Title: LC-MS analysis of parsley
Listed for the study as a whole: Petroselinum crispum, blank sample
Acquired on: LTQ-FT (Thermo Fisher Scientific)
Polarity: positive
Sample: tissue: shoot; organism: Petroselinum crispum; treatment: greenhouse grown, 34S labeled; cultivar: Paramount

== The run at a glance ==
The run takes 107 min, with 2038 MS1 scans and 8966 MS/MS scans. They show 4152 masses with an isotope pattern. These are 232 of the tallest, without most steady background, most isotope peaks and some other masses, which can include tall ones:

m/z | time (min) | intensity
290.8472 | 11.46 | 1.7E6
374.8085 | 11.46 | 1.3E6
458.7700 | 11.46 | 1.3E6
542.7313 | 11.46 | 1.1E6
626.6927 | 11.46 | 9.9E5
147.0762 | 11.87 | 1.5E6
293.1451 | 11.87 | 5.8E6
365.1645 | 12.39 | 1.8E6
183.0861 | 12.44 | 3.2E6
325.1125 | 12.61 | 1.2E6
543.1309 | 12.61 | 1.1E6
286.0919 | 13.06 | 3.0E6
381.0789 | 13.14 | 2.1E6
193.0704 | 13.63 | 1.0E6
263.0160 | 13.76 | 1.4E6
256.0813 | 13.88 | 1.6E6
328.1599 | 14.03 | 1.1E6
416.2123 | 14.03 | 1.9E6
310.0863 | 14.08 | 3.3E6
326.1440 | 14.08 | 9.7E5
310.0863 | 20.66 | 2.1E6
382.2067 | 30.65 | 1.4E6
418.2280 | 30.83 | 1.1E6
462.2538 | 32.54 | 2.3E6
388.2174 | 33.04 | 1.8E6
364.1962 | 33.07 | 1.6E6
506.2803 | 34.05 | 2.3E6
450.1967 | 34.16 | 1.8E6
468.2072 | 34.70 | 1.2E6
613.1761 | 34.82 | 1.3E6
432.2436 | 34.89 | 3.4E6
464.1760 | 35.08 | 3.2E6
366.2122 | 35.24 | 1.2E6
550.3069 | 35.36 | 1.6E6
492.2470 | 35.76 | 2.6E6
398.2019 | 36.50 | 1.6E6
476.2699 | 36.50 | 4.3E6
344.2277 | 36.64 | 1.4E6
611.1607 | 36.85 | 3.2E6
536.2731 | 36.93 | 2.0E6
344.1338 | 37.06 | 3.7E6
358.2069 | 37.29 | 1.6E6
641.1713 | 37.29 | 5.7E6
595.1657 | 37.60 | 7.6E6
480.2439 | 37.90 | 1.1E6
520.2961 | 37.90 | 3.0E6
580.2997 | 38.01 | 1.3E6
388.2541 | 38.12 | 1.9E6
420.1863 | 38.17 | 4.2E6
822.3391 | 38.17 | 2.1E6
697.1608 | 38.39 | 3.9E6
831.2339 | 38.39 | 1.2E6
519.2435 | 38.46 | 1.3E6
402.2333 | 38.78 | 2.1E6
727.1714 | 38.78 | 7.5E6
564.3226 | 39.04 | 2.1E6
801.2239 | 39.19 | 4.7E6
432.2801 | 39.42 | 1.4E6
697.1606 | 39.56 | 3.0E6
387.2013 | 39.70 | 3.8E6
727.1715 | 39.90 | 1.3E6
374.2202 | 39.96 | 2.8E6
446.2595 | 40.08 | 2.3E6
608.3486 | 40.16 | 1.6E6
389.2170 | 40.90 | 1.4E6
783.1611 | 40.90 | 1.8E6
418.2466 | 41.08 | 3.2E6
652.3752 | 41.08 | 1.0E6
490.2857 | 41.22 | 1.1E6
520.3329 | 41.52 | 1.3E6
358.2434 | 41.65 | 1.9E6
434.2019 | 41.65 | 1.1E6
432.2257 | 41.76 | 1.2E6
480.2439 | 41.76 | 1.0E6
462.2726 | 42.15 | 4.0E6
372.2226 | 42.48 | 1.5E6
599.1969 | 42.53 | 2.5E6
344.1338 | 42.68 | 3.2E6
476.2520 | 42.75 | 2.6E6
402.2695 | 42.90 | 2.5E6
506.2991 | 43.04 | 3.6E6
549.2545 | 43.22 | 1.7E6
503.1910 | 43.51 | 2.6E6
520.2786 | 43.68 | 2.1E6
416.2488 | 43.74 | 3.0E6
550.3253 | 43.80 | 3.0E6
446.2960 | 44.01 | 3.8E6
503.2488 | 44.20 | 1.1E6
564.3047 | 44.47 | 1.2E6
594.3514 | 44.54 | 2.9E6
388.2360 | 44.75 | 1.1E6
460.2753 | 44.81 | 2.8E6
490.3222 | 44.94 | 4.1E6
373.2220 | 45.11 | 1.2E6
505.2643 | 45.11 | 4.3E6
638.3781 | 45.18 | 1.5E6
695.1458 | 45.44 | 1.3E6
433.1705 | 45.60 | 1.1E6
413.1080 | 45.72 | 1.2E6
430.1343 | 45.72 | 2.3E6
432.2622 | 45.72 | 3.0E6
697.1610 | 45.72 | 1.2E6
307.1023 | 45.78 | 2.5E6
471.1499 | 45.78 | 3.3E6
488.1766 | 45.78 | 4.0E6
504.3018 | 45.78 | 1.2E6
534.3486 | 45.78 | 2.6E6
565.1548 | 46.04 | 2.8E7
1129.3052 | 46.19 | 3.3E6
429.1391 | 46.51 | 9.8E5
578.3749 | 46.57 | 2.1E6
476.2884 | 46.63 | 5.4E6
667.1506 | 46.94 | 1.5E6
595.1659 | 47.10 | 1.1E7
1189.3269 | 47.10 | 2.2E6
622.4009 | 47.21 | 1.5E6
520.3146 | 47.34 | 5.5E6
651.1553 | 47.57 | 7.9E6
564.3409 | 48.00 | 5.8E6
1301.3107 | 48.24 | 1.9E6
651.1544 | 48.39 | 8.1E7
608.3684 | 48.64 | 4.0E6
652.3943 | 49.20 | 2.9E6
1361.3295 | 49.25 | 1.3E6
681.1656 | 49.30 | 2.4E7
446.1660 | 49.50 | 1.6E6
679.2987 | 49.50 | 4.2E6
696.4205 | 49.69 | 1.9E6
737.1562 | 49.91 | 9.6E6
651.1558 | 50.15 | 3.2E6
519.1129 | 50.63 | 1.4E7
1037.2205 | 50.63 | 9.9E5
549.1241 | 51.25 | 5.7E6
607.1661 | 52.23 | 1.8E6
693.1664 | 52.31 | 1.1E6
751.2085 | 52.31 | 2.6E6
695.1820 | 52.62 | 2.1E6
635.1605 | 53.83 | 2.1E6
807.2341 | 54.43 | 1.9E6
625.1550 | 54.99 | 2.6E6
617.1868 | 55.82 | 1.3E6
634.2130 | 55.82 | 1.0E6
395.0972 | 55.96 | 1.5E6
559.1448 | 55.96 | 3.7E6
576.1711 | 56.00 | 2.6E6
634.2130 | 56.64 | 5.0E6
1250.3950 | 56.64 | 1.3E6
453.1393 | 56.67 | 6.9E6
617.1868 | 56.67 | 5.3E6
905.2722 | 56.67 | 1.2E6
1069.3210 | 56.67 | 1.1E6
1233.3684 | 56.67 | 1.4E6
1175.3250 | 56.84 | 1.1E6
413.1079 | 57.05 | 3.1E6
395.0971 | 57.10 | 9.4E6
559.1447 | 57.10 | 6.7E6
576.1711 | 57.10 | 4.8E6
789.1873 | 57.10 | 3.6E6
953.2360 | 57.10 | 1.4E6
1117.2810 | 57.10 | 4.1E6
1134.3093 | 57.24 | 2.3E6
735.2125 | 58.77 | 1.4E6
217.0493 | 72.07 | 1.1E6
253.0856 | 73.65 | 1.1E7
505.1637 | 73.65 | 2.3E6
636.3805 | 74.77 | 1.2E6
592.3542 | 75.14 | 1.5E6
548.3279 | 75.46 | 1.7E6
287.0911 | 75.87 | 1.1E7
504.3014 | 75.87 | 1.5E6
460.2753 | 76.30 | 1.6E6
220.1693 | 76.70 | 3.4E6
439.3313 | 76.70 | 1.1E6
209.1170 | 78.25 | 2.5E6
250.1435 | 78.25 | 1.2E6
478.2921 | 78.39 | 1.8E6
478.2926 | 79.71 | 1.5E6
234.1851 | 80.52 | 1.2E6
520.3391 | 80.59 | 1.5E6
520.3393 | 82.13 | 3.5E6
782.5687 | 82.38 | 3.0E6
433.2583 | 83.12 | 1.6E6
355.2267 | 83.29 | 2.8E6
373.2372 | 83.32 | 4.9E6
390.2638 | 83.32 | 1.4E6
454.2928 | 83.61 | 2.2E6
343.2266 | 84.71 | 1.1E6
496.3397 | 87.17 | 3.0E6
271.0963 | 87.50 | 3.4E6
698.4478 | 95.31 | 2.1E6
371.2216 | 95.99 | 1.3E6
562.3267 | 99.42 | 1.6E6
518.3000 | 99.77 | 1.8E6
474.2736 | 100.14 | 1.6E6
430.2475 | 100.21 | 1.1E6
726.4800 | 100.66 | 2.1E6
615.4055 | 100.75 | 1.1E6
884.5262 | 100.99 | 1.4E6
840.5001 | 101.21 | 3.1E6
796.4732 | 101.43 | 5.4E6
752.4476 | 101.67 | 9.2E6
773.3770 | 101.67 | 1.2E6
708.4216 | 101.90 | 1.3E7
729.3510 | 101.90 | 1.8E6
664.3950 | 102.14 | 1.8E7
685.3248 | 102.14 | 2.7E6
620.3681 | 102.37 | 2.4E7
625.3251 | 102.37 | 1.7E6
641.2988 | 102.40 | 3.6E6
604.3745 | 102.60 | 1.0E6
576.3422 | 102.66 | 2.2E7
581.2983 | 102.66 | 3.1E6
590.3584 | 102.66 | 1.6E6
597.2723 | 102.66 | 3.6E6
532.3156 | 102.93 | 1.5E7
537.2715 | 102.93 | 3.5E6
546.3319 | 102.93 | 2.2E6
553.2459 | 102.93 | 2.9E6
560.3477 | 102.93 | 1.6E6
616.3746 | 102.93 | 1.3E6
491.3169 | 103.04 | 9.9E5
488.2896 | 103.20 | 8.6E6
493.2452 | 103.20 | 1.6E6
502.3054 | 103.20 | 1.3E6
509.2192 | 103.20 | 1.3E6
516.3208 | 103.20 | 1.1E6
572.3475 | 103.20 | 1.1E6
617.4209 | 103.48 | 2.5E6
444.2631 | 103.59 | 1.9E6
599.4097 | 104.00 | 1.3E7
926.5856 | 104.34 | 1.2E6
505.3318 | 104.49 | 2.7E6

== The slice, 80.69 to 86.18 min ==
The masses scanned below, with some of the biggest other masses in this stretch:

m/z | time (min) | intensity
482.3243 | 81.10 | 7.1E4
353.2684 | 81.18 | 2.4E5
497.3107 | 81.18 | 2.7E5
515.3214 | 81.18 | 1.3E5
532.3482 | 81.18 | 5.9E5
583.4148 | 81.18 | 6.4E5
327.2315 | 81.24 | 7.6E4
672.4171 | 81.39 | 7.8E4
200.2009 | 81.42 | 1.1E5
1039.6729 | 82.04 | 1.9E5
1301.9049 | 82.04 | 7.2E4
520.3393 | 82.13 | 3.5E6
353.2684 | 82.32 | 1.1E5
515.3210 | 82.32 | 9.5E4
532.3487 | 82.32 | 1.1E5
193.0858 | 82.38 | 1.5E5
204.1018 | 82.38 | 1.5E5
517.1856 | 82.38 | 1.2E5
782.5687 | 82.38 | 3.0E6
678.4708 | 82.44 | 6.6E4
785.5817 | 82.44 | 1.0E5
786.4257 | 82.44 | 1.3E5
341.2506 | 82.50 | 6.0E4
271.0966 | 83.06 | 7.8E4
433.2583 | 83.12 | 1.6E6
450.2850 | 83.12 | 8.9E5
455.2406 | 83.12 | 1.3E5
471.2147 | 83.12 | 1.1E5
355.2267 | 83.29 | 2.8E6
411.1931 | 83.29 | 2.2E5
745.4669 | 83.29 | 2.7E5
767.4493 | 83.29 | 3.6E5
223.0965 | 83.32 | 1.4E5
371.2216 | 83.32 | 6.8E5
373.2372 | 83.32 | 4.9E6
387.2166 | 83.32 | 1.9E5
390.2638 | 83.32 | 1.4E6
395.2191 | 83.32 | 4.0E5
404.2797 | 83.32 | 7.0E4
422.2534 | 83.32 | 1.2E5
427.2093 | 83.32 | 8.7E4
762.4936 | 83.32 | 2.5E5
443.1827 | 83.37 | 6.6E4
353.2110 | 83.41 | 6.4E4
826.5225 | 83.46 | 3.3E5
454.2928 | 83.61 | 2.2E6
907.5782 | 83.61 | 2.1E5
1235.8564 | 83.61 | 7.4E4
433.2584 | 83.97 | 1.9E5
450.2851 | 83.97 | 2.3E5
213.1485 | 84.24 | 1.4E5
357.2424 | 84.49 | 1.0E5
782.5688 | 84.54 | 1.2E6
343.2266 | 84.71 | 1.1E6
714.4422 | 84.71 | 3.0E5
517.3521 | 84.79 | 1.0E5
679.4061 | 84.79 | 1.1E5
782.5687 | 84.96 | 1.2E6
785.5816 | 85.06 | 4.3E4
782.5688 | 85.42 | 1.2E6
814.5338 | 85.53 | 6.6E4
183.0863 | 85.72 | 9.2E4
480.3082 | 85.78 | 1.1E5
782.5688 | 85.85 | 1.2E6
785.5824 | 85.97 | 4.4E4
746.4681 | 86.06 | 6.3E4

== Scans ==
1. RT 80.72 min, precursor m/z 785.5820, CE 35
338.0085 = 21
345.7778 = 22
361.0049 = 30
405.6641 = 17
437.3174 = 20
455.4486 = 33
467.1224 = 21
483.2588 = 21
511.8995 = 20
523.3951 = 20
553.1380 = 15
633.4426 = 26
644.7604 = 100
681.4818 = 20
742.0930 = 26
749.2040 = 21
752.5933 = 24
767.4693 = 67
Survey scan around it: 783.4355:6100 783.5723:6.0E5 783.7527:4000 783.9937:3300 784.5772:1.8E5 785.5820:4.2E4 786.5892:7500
Ion formula probably C43H82N2O8P+. This scan alone may not settle the call. Much of the strong signal is not assigned to this ion.

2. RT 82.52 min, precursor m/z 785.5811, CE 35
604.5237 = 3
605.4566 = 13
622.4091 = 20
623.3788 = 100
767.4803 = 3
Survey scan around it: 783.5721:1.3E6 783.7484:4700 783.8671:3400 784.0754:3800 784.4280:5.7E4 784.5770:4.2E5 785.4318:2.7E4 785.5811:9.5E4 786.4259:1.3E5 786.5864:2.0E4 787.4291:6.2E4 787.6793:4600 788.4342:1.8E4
Ion formula probably C43H82N2O8P+. Much of the strong signal is not assigned to this ion.

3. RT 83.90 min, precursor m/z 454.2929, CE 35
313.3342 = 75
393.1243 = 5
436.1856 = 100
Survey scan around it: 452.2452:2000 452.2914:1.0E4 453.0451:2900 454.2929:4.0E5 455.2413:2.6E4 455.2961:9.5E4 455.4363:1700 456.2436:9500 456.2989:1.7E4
Ion formula probably C21H45NO7P+. This scan alone may not settle the call. Much of the strong signal is not assigned to this ion.

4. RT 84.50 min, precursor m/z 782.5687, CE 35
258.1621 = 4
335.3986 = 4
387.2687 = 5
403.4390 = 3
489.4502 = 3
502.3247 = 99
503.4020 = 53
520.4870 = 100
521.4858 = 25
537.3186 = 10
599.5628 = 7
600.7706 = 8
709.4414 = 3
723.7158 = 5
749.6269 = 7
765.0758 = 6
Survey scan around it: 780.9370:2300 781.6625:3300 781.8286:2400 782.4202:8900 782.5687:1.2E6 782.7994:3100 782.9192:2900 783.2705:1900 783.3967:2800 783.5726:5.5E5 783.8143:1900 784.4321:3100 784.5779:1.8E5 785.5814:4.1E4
[M+H]+ of PC 36:4, C44H80NO8P.
Peaks: m/z 599.5628 C37H75O5+; m/z 387.2687 C28H35O+

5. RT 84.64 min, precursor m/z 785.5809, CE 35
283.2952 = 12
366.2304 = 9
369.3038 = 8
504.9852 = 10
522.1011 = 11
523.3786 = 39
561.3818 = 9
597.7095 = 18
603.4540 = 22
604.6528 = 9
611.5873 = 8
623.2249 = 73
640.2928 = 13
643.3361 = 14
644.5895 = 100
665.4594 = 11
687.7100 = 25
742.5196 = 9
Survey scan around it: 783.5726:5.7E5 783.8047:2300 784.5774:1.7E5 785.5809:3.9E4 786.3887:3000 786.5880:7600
Probably PE 38:4, C43H78NO8P, as [M+NH4]+. Much of the strong signal is not assigned to this ion.

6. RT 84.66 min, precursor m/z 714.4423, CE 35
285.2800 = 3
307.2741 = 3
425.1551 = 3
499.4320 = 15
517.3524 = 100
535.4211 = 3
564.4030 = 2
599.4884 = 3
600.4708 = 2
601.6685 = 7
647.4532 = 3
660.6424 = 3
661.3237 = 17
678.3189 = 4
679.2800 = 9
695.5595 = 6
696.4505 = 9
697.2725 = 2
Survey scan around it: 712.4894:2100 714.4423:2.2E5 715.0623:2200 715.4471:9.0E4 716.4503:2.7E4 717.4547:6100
Ion formula probably C37H64NO12+.
Peaks: m/z 517.3524 C31H49O6+

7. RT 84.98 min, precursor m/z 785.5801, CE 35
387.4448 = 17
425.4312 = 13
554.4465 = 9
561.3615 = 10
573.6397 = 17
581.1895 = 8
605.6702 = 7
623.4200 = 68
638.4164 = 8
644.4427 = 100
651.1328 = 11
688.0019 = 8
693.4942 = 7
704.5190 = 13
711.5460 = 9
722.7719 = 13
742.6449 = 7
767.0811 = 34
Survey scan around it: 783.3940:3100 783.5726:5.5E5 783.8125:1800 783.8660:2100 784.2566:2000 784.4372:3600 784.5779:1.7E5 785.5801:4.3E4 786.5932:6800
Tentatively the lipid PE 38:4 (C43H78NO8P, [M+NH4]+). Much of the strong signal is not assigned to this ion.

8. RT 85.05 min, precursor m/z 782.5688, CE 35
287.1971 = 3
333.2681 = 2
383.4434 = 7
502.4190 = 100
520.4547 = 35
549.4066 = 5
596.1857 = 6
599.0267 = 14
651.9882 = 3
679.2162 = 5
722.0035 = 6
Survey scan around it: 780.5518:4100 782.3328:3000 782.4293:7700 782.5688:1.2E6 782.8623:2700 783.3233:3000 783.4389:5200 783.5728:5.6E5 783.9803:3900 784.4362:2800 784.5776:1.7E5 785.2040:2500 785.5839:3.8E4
Probably PC 36:4, C44H80NO8P, as [M+H]+.
Peaks: m/z 549.4066 C33H58O4P+

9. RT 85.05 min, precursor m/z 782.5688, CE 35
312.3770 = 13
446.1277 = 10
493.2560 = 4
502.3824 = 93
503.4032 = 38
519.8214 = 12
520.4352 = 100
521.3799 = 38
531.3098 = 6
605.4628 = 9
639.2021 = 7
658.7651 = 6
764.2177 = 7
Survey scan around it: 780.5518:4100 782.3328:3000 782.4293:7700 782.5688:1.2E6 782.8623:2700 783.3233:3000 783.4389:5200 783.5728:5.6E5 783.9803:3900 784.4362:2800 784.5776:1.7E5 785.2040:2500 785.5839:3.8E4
Probably PC 36:4, C44H80NO8P, as [M+H]+.
Peaks: m/z 531.3098 C27H48O8P+; m/z 520.4352 C32H58NO4+

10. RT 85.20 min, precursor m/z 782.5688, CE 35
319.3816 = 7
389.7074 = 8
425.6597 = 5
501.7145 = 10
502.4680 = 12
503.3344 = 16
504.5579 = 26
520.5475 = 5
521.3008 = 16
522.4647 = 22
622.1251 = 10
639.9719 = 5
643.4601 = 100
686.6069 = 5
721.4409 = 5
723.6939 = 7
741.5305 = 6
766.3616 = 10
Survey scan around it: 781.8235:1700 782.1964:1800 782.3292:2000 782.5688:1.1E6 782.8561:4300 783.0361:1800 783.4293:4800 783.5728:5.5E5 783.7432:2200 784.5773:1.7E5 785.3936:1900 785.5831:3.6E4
Tentatively the lipid PC 36:4 (C44H80NO8P, [M+H]+).
Peaks: m/z 686.6069 C44H80NO4+ loss of HO4P; m/z 643.4601 C35H66NO7P+•; m/z 520.5475 C35H70NO+

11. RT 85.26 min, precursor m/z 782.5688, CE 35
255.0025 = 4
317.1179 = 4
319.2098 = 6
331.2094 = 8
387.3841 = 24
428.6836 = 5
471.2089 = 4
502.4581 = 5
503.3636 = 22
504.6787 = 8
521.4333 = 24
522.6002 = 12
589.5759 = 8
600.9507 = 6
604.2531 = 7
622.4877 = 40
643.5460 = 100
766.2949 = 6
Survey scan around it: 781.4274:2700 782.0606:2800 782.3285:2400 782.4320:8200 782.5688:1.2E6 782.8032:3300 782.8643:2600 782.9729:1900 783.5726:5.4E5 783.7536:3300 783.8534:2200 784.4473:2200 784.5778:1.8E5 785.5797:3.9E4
Probably PC 36:4, C44H80NO8P, as [M+H]+. This scan alone may not settle the call.
Peaks: m/z 521.4333 C29H62O5P+; m/z 503.3636 C31H52O3P+; m/z 387.3841 C24H51O3+; m/z 317.1179 C21H17O3+

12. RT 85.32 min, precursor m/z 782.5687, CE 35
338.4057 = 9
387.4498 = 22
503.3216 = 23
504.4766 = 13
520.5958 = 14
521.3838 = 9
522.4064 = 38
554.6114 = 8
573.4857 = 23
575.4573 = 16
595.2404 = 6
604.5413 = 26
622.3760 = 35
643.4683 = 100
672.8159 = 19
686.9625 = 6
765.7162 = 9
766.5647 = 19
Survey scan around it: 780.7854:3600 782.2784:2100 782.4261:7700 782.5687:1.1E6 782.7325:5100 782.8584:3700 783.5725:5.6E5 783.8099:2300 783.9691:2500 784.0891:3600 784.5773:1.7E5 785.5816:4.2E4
Tentatively the lipid PC 36:4 (C44H80NO8P, [M+H]+).
Peaks: m/z 643.4683 C36H68O7P+; m/z 604.5413 C35H75NO4P+; m/z 575.4573 C36H64O3P+; m/z 573.4857 C37H65O4+; m/z 522.4064 C31H57NO3P+; m/z 504.4766 C33H62NO2+

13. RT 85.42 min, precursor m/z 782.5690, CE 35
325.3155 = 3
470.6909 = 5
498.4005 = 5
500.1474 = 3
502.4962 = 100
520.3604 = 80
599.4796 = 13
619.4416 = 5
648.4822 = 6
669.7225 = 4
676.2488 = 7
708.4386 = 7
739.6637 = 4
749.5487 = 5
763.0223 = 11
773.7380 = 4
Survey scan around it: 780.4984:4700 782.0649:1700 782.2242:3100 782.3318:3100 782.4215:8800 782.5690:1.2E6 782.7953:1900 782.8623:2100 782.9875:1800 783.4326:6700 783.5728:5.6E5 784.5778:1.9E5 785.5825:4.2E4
Tentatively the lipid PC 36:4 (C44H80NO8P, [M+H]+). This scan alone may not settle the call.
Peaks: m/z 599.4796 C35H68O5P+; m/z 502.4962 C34H64NO+

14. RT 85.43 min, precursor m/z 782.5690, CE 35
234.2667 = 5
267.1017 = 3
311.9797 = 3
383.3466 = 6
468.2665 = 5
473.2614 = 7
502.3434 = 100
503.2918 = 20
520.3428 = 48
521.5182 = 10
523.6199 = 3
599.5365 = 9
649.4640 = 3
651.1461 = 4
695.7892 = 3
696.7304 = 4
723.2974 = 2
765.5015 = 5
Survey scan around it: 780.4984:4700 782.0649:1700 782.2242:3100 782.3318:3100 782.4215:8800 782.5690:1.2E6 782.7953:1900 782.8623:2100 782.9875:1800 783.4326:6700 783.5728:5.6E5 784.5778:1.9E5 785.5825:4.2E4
Ion formula probably C44H81NO8P+. This scan alone may not settle the call.

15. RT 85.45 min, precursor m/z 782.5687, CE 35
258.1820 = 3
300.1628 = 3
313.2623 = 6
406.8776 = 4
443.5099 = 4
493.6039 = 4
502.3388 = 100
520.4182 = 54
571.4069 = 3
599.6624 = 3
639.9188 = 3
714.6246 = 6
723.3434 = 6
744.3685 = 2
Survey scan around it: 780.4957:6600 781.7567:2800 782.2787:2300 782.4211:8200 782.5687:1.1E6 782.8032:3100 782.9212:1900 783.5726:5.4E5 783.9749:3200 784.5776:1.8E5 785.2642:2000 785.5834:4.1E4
Ion formula probably C44H81NO8P+.

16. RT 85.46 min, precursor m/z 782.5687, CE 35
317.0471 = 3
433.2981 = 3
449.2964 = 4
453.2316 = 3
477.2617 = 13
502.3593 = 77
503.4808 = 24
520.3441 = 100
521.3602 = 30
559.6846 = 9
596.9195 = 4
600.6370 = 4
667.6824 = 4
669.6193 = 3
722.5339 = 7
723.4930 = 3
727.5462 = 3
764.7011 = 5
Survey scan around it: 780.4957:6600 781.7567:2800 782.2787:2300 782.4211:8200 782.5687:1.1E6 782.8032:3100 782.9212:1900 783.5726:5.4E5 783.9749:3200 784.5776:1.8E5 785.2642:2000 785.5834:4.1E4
Ion formula probably C44H81NO8P+.
Peaks: m/z 521.3602 C27H54O7P+; m/z 503.4808 C34H63O2+; m/z 502.3593 C31H51O3P+•; m/z 477.2617 C23H42O8P+

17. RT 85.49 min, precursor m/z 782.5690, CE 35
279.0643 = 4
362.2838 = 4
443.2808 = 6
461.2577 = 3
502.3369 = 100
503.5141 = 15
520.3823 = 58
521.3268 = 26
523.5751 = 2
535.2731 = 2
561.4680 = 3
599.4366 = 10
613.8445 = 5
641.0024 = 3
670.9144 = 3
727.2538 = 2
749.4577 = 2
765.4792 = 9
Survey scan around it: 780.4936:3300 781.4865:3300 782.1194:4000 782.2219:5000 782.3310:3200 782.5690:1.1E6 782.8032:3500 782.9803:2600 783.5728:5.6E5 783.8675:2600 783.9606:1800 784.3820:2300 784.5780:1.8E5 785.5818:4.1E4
Ion formula probably C44H81NO8P+. This scan alone may not settle the call.

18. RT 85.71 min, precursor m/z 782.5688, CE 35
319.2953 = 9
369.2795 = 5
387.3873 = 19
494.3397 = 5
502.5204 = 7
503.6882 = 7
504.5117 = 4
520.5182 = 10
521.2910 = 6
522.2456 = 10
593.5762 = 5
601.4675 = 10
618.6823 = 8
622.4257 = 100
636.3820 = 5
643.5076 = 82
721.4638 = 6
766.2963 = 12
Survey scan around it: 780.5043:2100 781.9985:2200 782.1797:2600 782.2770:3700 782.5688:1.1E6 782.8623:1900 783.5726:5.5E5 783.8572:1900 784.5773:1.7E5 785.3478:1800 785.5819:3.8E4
Tentatively the lipid PC 36:4 (C44H80NO8P, [M+H]+).
Peaks: m/z 643.5076 C37H72O6P+; m/z 622.4257 C35H61NO6P+; m/z 494.3397 C28H49NO4P+; m/z 387.3873 C27H49N+•; m/z 369.2795 C25H37O2+

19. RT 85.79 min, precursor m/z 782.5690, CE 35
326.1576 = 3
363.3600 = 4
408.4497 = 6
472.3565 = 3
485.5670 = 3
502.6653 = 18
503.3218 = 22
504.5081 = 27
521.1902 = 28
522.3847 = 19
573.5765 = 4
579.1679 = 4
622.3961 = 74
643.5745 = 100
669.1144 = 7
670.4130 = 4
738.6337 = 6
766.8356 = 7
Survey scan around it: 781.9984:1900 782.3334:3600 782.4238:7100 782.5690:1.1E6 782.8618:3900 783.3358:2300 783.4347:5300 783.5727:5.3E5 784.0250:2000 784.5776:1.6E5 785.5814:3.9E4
Ion formula probably C44H81NO8P+.

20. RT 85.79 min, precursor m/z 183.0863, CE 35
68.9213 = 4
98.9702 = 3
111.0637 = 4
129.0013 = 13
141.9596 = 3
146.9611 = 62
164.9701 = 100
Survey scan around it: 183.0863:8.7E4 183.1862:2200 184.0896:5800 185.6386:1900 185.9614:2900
Ion formula probably C6H15O6+. Much of the strong signal is not assigned to this ion.

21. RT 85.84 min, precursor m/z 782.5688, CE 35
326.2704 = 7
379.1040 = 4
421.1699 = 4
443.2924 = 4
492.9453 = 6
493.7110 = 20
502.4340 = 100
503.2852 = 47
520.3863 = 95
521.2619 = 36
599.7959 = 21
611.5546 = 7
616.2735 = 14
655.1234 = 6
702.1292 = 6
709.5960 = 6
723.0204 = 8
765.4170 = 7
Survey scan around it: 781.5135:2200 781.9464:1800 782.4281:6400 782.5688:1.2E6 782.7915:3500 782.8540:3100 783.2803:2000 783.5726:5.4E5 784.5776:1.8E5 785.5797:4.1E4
Ion formula probably C44H81NO8P+.

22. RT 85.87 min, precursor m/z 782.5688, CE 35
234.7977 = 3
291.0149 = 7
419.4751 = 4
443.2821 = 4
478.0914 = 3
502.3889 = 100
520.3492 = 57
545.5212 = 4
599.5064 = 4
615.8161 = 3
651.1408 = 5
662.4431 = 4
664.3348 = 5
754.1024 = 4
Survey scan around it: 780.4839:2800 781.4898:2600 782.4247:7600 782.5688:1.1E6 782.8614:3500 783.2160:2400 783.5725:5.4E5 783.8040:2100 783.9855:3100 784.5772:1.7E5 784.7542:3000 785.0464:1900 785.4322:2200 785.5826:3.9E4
Tentatively the lipid PC 36:4 (C44H80NO8P, [M+H]+). This scan alone may not settle the call.
Peaks: m/z 502.3889 C31H52NO4+

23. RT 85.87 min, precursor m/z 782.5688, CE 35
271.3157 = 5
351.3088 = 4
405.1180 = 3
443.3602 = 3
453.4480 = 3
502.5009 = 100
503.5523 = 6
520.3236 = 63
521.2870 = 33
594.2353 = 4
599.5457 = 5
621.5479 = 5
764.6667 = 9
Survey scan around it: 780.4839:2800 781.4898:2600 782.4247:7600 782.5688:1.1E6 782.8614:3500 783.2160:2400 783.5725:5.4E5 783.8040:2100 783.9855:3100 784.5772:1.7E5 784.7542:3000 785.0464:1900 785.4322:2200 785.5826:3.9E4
Ion formula probably C44H81NO8P+.

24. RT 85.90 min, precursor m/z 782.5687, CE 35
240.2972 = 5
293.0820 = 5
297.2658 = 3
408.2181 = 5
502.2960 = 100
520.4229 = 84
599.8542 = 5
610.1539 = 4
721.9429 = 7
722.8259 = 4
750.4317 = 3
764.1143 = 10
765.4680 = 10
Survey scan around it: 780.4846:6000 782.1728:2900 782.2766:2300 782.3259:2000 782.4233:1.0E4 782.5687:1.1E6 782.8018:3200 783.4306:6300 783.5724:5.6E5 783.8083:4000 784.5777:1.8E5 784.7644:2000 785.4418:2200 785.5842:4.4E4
Ion formula probably C44H81NO8P+. This scan alone may not settle the call.

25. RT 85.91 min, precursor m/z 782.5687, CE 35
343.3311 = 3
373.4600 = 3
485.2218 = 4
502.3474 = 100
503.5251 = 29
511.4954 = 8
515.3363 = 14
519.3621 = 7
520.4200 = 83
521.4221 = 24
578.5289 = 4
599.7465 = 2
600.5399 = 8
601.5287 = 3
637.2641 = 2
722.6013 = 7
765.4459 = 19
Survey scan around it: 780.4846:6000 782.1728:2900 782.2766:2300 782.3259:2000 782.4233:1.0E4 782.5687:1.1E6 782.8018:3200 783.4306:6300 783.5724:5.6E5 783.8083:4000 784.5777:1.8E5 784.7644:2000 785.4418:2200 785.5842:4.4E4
Ion formula probably C44H81NO8P+.

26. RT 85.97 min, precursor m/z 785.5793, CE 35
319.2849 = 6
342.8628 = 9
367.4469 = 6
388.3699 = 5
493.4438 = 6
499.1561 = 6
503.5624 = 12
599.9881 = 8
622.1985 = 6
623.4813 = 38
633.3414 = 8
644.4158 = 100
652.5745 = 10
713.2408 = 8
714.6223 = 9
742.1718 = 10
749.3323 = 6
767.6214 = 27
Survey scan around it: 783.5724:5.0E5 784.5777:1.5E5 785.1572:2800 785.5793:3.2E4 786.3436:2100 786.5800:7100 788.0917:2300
Tentatively the lipid PE 38:4 (C43H78NO8P, [M+NH4]+).
Peaks: m/z 644.4158 C33H61N2O8P+•; m/z 623.4813 C37H68O5P+; m/z 319.2849 C18H39O4+

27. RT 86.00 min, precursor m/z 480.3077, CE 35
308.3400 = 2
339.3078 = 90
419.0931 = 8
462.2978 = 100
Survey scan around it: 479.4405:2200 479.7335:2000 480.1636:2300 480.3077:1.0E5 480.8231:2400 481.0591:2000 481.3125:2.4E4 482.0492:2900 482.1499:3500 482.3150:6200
Ion formula probably C23H47NO7P+.
Peaks: m/z 462.2978 C23H45NO6P+ loss of H2O

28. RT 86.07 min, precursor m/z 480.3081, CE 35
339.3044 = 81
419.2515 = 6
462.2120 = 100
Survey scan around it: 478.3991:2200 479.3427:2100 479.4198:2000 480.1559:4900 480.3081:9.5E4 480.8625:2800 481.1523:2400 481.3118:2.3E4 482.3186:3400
Ion formula probably C23H47NO7P+. Much of the strong signal is not assigned to this ion.

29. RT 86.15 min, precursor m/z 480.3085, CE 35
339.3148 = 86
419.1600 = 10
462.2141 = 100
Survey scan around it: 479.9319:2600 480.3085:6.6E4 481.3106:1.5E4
The ion is C23H47NO7P+. This scan alone may not settle the call. Much of the strong signal is not assigned to this ion.

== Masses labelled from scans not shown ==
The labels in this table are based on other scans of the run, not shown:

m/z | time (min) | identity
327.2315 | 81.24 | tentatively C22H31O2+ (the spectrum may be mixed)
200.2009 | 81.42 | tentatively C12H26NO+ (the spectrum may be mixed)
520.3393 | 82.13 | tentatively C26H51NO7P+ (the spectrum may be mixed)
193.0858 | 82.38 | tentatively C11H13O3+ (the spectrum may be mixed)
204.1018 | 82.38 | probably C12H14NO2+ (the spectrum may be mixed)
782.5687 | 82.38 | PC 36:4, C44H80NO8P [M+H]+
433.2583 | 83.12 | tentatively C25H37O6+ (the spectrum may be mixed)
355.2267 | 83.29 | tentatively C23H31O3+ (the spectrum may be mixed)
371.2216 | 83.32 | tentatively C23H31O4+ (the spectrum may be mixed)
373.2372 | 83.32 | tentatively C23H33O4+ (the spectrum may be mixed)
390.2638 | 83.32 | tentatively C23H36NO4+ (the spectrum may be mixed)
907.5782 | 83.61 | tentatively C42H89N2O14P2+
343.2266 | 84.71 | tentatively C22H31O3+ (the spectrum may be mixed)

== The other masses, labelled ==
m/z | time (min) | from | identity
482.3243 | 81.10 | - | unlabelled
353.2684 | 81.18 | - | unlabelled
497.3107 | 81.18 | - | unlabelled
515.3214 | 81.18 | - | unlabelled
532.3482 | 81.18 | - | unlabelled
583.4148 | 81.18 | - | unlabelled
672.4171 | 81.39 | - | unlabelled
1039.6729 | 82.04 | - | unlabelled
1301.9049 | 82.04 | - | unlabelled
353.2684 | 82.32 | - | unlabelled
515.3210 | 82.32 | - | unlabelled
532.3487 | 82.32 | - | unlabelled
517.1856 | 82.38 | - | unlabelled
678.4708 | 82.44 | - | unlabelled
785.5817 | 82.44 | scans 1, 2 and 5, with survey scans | probably an isotope peak of 782.5687, and not the ion that its scan alone suggests
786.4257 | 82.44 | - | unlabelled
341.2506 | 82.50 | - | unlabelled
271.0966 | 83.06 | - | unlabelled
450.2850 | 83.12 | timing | probably [M+NH4]+ of the molecule that gives 433.2583 (tentatively C25H36O6)
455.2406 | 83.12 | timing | probably [M+Na]+ of the molecule that gives 433.2583 (tentatively C25H36O6)
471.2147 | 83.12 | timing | probably [M+K]+ of the molecule that gives 433.2583 (tentatively C25H36O6)
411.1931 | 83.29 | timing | probably [M+K]+ of the molecule that gives 373.2372 (tentatively C23H32O4)
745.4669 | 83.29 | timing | probably [2M+H]+ of the molecule that gives 373.2372 (tentatively C23H32O4)
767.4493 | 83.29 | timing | probably [2M+Na]+ of the molecule that gives 373.2372 (tentatively C23H32O4)
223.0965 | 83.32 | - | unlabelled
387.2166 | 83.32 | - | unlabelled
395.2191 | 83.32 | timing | probably [M+Na]+ of the molecule that gives 373.2372 (tentatively C23H32O4)
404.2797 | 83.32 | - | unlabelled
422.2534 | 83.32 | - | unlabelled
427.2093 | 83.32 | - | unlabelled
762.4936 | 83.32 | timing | probably [2M+NH4]+ of the molecule that gives 373.2372 (tentatively C23H32O4)
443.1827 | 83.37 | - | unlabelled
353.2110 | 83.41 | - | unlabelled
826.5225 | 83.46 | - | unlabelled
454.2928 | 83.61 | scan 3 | tentatively C21H45NO7P+ (the spectrum may be mixed)
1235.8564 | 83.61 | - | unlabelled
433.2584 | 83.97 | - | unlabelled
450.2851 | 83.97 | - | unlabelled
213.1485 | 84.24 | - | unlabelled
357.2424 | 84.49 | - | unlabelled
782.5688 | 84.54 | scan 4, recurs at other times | PC 36:4, C44H80NO8P [M+H]+ (perhaps background, or a peak's tail)
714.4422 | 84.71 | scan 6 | tentatively C37H64NO12+
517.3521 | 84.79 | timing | probably an in-source fragment of the molecule that gives 714.4422 (tentatively C37H64NO12+)
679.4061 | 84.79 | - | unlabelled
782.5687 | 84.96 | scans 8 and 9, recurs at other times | likely PC 36:4, C44H80NO8P [M+H]+ (perhaps background, or a peak's tail)
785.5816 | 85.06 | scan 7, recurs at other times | tentatively PE 38:4, C43H78NO8P [M+NH4]+ (the spectrum may be mixed) (perhaps background, or a peak's tail)
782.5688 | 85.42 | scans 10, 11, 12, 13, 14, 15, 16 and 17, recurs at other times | likely PC 36:4, C44H80NO8P [M+H]+ (perhaps background, or a peak's tail)
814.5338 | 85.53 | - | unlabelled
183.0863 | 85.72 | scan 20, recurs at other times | tentatively C6H15O6+ (the spectrum may be mixed) (perhaps background, or a peak's tail)
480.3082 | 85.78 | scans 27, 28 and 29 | tentatively C23H47NO7P+
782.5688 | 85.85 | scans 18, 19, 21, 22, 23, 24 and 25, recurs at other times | tentatively PC 36:4, C44H80NO8P [M+H]+ (perhaps background, or a peak's tail)
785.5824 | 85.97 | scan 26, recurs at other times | tentatively PE 38:4, C43H78NO8P [M+NH4]+ (perhaps background, or a peak's tail)
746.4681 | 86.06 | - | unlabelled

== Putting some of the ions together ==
- At 83.12 min, 4 masses probably come from one molecule, C25H36O6: 433.2583 [M+H]+, 455.2406 [M+Na]+, 450.2850 [M+NH4]+ and 471.2147 [M+K]+.
- At 83.32 min, 6 masses probably come from one molecule, C23H32O4: 373.2372 [M+H]+, 395.2191 [M+Na]+, 411.1931 [M+K]+, 745.4669 [2M+H]+, 767.4493 [2M+Na]+ and 762.4936 [2M+NH4]+.